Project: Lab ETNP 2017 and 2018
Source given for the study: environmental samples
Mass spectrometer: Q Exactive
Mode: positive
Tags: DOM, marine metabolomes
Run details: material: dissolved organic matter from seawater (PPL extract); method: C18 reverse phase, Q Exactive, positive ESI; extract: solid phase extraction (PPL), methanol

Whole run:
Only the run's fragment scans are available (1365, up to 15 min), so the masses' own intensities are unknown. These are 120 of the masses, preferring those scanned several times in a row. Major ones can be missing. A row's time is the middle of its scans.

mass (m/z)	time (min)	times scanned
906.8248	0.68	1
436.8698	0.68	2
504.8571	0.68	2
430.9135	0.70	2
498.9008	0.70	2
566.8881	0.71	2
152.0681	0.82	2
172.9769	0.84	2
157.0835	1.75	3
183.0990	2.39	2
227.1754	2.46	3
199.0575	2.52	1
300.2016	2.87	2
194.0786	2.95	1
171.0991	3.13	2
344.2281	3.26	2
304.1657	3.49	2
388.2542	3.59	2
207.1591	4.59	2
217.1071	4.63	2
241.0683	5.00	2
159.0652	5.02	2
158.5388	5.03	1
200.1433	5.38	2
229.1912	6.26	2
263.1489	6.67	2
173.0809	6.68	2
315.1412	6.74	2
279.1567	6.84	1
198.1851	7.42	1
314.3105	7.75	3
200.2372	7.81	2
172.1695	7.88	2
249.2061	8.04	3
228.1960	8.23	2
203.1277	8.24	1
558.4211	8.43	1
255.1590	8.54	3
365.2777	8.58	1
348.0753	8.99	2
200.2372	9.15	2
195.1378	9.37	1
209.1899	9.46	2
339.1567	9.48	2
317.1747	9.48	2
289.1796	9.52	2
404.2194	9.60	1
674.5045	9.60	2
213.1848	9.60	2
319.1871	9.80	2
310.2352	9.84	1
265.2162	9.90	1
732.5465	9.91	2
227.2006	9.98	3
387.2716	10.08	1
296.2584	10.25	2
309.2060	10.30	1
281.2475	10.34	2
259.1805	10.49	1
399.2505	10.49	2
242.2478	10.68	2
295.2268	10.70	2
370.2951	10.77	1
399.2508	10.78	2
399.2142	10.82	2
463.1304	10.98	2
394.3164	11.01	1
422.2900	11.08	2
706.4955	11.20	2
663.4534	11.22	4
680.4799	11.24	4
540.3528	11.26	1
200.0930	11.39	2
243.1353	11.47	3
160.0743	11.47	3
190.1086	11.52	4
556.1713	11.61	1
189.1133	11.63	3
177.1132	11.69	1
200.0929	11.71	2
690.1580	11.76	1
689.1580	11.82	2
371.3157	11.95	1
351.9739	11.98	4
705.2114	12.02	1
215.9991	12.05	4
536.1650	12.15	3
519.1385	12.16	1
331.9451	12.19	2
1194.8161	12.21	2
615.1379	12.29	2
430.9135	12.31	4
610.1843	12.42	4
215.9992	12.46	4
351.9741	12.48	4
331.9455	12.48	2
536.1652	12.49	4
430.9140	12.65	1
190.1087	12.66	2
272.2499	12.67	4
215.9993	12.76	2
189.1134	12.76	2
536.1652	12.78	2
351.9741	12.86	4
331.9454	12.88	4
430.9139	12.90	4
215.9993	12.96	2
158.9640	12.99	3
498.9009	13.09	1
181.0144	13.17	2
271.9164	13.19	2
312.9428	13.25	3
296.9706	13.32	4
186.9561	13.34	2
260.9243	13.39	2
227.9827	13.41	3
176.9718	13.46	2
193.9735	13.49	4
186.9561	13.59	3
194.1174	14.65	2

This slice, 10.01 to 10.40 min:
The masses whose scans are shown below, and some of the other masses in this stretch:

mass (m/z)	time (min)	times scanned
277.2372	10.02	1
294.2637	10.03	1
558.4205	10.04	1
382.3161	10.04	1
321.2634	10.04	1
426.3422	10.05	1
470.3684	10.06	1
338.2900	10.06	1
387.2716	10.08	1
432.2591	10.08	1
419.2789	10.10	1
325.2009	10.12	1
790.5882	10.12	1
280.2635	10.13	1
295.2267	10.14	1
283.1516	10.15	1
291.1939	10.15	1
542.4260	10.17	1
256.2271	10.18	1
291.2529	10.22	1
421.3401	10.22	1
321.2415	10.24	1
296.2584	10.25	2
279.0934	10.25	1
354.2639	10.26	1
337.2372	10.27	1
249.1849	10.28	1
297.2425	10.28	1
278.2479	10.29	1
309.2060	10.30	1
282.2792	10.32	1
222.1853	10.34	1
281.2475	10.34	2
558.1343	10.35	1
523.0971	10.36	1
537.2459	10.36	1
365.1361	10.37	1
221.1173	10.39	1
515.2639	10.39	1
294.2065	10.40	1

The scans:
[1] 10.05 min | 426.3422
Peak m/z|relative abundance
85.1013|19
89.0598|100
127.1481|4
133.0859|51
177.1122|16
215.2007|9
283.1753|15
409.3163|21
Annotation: [M+NH4]+ of C21H44O7; best candidate, uncertain: CCCCCCCCCOCCOCCOCCOCCOCCOCCO. Class: Organooxygen compounds.
Ranked candidates for C21H44O7 [M+NH4]+: CCCCCCCCCOCCOCCOCCOCCOCCOCCO, p=0.66 | not listed, p=0.34
Peak assignments: 409.3163 C21H45O7+ loss of NH3 | 283.1753 C12H27O7+ | 215.2007 C13H27O2+ | 177.1122 C8H17O4+ | 133.0859 C6H13O3+ | 127.1481 C9H19+ | 89.0598 C4H9O2+ | 85.1013 C6H13+

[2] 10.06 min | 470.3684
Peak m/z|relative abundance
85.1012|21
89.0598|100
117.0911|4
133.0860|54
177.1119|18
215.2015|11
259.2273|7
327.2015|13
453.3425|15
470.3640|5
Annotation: [M+NH4]+ of C23H48O8; best candidate, uncertain: CCCCCCCCCOCCOCCOCCOCCOCCOCCOCCO. Class: Organooxygen compounds.
Ranked candidates for C23H48O8 [M+NH4]+: CCCCCCCCCOCCOCCOCCOCCOCCOCCOCCO, p=0.61 | not listed, p=0.39
Peak assignments: 470.3640 precursor | 453.3425 C23H49O8+ loss of NH3 | 327.2015 C14H31O8+ | 215.2015 C13H27O2+ | 177.1119 C8H17O4+ | 133.0860 C6H13O3+ | 117.0911 C6H13O2+ | 89.0598 C4H9O2+ | 85.1012 C6H13+

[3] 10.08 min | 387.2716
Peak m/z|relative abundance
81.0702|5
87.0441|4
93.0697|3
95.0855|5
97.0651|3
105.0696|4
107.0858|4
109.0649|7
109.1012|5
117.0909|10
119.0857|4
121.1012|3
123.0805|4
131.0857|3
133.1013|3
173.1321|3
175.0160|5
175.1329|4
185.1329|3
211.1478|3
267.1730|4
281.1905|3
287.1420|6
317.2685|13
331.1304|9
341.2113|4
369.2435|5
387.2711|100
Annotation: Likely formula C19H40O6 ([M+Na]+, ion C19H40NaO6+). Class: Organooxygen compounds. Another ion of the same compound would help confirm this.
Peak assignments: 387.2711 precursor | 317.2685 C18H37O4+ loss of CH3NaO2 | 185.1329 C14H17+ | 175.1329 C9H19O3+ | 173.1321 C13H17+ | 133.1013 C10H13+ | 131.0857 C10H11+ | 123.0805 C8H11O+ | 121.1012 C9H13+ | 119.0857 C9H11+ | 117.0909 C6H13O2+ | 109.1012 C8H13+ | 109.0649 C7H9O+ | 107.0858 C8H11+ | 105.0696 C8H9+ | 97.0651 C6H9O+ | 95.0855 C7H11+ | 93.0697 C7H9+ | 87.0441 C4H7O2+ | 81.0702 C6H9+

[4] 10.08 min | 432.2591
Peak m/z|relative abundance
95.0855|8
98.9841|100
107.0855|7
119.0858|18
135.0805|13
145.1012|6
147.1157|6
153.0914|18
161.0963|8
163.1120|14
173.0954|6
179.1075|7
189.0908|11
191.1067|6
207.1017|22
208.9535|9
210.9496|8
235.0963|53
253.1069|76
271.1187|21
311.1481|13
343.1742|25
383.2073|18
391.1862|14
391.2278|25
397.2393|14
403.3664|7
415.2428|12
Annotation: Best ion formula, uncertain: C21H38NO8+. Much of the strong signal is not assigned to this ion.

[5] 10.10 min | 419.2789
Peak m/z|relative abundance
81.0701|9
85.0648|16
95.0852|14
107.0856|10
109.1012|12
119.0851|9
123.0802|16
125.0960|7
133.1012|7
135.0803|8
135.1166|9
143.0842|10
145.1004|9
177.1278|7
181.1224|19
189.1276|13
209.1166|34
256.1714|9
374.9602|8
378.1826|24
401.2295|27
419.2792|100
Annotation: Best ion formula, uncertain: C25H39O5+.
Peak assignments: 419.2792 precursor | 209.1166 C12H17O3+ | 189.1276 C13H17O+ | 181.1224 C11H17O2+ | 177.1278 C12H17O+ | 145.1004 C11H13+ | 135.1166 C10H15+ | 135.0803 C9H11O+ | 133.1012 C10H13+ | 125.0960 C8H13O+ | 123.0802 C8H11O+ | 119.0851 C9H11+ | 109.1012 C8H13+ | 107.0856 C8H11+ | 95.0852 C7H11+ | 85.0648 C5H9O+ | 81.0701 C6H9+

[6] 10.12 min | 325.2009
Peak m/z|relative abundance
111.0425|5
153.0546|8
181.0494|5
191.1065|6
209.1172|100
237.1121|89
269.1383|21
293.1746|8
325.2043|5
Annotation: Likely formula C18H28O5 ([M+H]+, ion C18H29O5+).
Peak assignments: 325.2043 precursor | 293.1746 C17H25O4+ loss of CH4O | 269.1383 C14H21O5+ loss of C4H8 | 237.1121 C13H17O4+ loss of C5H12O | 209.1172 C12H17O3+ | 191.1065 C12H15O2+ | 181.0494 C9H9O4+ | 153.0546 C8H9O3+

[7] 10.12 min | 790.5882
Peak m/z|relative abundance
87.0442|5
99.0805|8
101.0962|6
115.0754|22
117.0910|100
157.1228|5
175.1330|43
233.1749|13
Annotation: [M+NH4]+ of C39H80O14, probably CC(O)COC(C)COC(C)COC(C)COC(C)COC(C)COC(C)COC(C)COC(C)COC(C)COC(C)COC(C)COC(C)CO. Class: Organooxygen compounds.
Ranked candidates for C39H80O14 [M+NH4]+: CC(O)COC(C)COC(C)COC(C)COC(C)COC(C)COC(C)COC(C)COC(C)COC(C)COC(C)COC(C)COC(C)CO, p=0.76 | not listed, p=0.24
Peak assignments: 233.1749 C12H25O4+ | 175.1330 C9H19O3+ | 157.1228 C9H17O2+ | 117.0910 C6H13O2+ | 115.0754 C6H11O2+ | 101.0962 C6H13O+ | 99.0805 C6H11O+ | 87.0442 C4H7O2+

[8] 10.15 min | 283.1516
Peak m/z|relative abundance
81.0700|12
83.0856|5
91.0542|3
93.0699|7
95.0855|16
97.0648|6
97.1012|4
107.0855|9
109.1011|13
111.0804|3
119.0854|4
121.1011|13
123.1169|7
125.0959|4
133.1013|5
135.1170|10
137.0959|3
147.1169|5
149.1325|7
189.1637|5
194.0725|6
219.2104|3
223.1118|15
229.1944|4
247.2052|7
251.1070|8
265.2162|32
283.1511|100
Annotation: Composition C13H24NaO5+; not identified further. Another ion of the same compound would help confirm this.
Peak assignments: 283.1511 precursor | 149.1325 C11H17+ | 147.1169 C11H15+ | 137.0959 C9H13O+ | 135.1170 C10H15+ | 133.1013 C10H13+ | 125.0959 C8H13O+ | 123.1169 C9H15+ | 121.1011 C9H13+ | 119.0854 C9H11+ | 111.0804 C7H11O+ | 109.1011 C8H13+ | 107.0855 C8H11+ | 97.1012 C7H13+ | 97.0648 C6H9O+ | 95.0855 C7H11+ | 93.0699 C7H9+ | 91.0542 C7H7+ | 83.0856 C6H11+ | 81.0700 C6H9+

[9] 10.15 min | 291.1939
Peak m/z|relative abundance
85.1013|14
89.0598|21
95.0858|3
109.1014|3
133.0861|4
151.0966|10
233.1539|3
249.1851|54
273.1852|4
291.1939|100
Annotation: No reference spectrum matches. No confident formula. Fragments with one fitting formula: 133.0861 C6H13O3+, 109.1014 C8H13+, 95.0858 C7H11+, 89.0598 C4H9O2+, 85.1013 C6H13+.

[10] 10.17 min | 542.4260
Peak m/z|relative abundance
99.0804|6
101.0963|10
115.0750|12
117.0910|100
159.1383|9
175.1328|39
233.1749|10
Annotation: Likely formula C27H56O9 ([M+NH4]+, ion C27H60NO9+). Class: Organooxygen compounds.
Ranked candidates for C27H56O9 [M+NH4]+: CCCOC(C)COC(C)COC(C)COC(C)COC(C)COC(C)COC(C)COC(C)CO, p=0.18 | CC(O)COC(C)COC(C)COC(C)COC(C)COC(C)COC(C)COC(C)COC(C)C (in silico), p=0.15 | not listed, p=0.67
Peak assignments: 233.1749 C12H25O4+ | 175.1328 C9H19O3+ | 159.1383 C9H19O2+ | 117.0910 C6H13O2+ | 115.0750 C6H11O2+ | 101.0963 C6H13O+ | 99.0804 C6H11O+

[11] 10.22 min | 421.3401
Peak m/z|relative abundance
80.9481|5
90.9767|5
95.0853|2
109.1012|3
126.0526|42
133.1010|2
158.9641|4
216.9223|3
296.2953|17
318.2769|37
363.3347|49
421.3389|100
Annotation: [M+Na]+ of C23H46N2O3; probably pendecamaine, CCCCCCCCCCCCCCCC(=O)NCCC[N+](C)(C)CC(=O)[O-] or a near isomer.
Peak assignments: 421.3389 precursor | 363.3347 C21H44N2NaO+ loss of C2H2O2 | 318.2769 C19H37NNaO+ | 296.2953 C19H38NO+ | 133.1010 C10H13+ | 126.0526 C4H9NNaO2+ | 109.1012 C8H13+ | 95.0853 C7H11+

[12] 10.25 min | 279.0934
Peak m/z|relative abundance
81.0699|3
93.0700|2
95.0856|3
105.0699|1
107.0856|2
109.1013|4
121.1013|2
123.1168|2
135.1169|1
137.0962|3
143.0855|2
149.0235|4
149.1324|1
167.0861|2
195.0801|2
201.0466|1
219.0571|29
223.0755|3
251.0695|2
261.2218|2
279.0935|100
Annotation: Composition C18H16OP+; not identified further. A better scan would help confirm this.

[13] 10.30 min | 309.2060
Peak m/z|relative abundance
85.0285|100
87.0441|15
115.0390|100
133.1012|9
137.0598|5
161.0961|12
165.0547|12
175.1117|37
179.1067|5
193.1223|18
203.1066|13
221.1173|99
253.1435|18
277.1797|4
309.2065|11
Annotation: Likely formula C18H28O4 ([M+H]+, ion C18H29O4+).
Peak assignments: 309.2065 precursor | 277.1797 C17H25O3+ loss of CH4O | 253.1435 C14H21O4+ loss of C4H8 | 221.1173 C13H17O3+ loss of C5H12O | 193.1223 C12H17O2+ | 179.1067 C11H15O2+ | 175.1117 C12H15O+ | 165.0547 C9H9O3+ | 161.0961 C11H13O+ | 137.0598 C8H9O2+ | 133.1012 C10H13+ | 115.0390 C5H7O3+ | 87.0441 C4H7O2+ | 85.0285 C4H5O2+

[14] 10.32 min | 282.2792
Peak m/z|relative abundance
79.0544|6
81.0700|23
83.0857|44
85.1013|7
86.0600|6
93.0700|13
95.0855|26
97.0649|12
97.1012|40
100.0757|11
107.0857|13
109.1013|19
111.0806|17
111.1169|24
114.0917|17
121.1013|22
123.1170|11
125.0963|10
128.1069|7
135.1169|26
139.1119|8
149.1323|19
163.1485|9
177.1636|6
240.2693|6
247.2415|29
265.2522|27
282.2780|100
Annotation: Tentatively the lipid FA 18:1 amide (C18H35NO, [M+H]+).
Peak assignments: 282.2780 precursor | 265.2522 C18H33O+ loss of NH3 | 247.2415 C18H31+ loss of H2O + NH3 | 240.2693 C16H34N+ loss of C2H2O | 149.1323 C11H17+ | 139.1119 C9H15O+ | 135.1169 C10H15+ | 128.1069 C7H14NO+ | 125.0963 C8H13O+ | 123.1170 C9H15+ | 121.1013 C9H13+ | 114.0917 C6H12NO+ | 111.1169 C8H15+ | 111.0806 C7H11O+ | 109.1013 C8H13+ | 107.0857 C8H11+ | 100.0757 C5H10NO+ | 97.1012 C7H13+ | 97.0649 C6H9O+ | 95.0855 C7H11+ | 93.0700 C7H9+ | 86.0600 C4H8NO+ | 85.1013 C6H13+ | 83.0857 C6H11+ | 81.0700 C6H9+ | 79.0544 C6H7+

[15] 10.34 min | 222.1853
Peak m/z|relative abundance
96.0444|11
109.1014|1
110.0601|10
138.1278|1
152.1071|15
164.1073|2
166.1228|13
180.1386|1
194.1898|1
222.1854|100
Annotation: Likely formula C14H23NO ([M+H]+, ion C14H24NO+).
Peak assignments: 222.1854 precursor | 194.1898 C13H24N+ loss of CO | 180.1386 C11H18NO+ loss of C3H6 | 166.1228 C10H16NO+ loss of C4H8 | 164.1073 C10H14NO+ loss of C4H10 | 152.1071 C9H14NO+ loss of C5H10 | 138.1278 C9H16N+ loss of C5H8O | 110.0601 C6H8NO+ | 109.1014 C8H13+ | 96.0444 C5H6NO+

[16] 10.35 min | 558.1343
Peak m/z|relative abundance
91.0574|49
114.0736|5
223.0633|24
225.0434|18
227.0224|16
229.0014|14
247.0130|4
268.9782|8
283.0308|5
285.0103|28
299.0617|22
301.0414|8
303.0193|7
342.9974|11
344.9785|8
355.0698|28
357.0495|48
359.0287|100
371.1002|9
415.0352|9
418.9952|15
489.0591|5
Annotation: Likely siloxane background ion.

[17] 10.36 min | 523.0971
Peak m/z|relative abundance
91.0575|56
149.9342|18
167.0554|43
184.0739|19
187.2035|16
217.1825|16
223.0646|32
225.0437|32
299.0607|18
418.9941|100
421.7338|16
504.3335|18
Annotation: Likely siloxane background ion. A better scan would help confirm this.

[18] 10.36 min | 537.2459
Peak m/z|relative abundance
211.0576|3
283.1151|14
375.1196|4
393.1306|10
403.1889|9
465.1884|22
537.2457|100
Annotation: Best ion formula, uncertain: C29H38NaO8+.
Peak assignments: 537.2457 precursor | 465.1884 C25H30NaO7+ loss of C4H8O | 403.1889 C24H28NaO4+ | 393.1306 C21H22NaO6+ | 375.1196 C21H20NaO5+ | 283.1151 C12H20NaO6+ | 211.0576 C8H12NaO5+

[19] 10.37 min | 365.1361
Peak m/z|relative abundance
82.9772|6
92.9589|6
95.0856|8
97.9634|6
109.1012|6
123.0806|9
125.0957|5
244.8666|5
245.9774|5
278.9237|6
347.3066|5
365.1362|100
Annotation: Best ion formula, uncertain: C20H22NaO5+. A better scan would help confirm this.

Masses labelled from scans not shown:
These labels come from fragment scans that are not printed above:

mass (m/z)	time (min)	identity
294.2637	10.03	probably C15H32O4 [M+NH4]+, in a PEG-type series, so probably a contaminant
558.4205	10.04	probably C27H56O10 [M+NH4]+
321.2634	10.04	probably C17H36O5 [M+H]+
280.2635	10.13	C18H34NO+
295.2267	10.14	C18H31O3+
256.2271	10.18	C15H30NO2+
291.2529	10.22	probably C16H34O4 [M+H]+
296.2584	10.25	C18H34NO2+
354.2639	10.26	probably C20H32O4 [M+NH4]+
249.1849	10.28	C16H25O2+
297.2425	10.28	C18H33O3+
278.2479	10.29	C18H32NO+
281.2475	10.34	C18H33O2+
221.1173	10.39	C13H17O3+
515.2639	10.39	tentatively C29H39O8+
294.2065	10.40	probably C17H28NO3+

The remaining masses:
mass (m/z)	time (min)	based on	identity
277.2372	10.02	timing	probably [M+H]+ of the molecule that gives 294.2637 (C15H32O4), in a PEG-type series, so probably a contaminant
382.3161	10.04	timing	probably [M+NH4]+ of the molecule that gives 387.2716 (C19H40O6)
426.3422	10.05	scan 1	tentatively CCCCCCCCCOCCOCCOCCOCCOCCOCCO, C21H44O7 [M+NH4]+, usually a lab contaminant
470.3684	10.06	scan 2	tentatively CCCCCCCCCOCCOCCOCCOCCOCCOCCOCCO, C23H48O8 [M+NH4]+, usually a lab contaminant
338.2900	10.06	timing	probably [M+NH4]+ of the molecule that gives 321.2634 (C17H36O5)
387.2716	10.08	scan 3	probably C19H40O6 [M+Na]+
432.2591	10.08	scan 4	tentatively C21H38NO8+ (the spectrum may be mixed)
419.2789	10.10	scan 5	tentatively C25H39O5+
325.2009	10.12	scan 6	probably C18H28O5 [M+H]+
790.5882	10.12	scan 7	likely CC(O)COC(C)COC(C)COC(C)COC(C)COC(C)COC(C)COC(C)COC(C)COC(C)COC(C)COC(C)COC(C)CO, C39H80O14 [M+NH4]+, usually a lab contaminant
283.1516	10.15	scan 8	probably C13H24NaO5+
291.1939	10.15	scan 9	unknown
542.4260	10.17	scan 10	probably C27H56O9 [M+NH4]+
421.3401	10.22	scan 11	likely pendecamaine or an isomer, C23H46N2O3 [M+Na]+, usually a lab contaminant
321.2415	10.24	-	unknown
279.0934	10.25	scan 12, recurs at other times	probably C18H16OP+ (perhaps background, or a peak's tail)
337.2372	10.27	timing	probably [M+H]+ of the molecule that gives 354.2639 (C20H32O4)
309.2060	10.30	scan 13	probably C18H28O4 [M+H]+
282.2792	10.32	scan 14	tentatively FA 18:1 amide, C18H35NO [M+H]+, usually a lab contaminant
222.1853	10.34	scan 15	probably C14H23NO [M+H]+
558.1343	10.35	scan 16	probably a siloxane background ion
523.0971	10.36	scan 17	probably a siloxane background ion
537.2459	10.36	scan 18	tentatively C29H38NaO8+
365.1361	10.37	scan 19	tentatively C20H22NaO5+

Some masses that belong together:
- At 10.03 min, 2 masses probably come from one molecule, C15H32O4, in a PEG-type series, so probably a contaminant: 294.2637 [M+NH4]+ and 277.2372 [M+H]+.
- At 10.04 min, 2 masses probably come from one molecule, C17H36O5: 321.2634 [M+H]+ and 338.2900 [M+NH4]+.
- At 10.08 min, 2 masses probably come from one molecule, C19H40O6: 387.2716 [M+Na]+ and 382.3161 [M+NH4]+.
- At 10.26 min, 2 masses probably come from one molecule, C20H32O4: 354.2639 [M+NH4]+ and 337.2372 [M+H]+.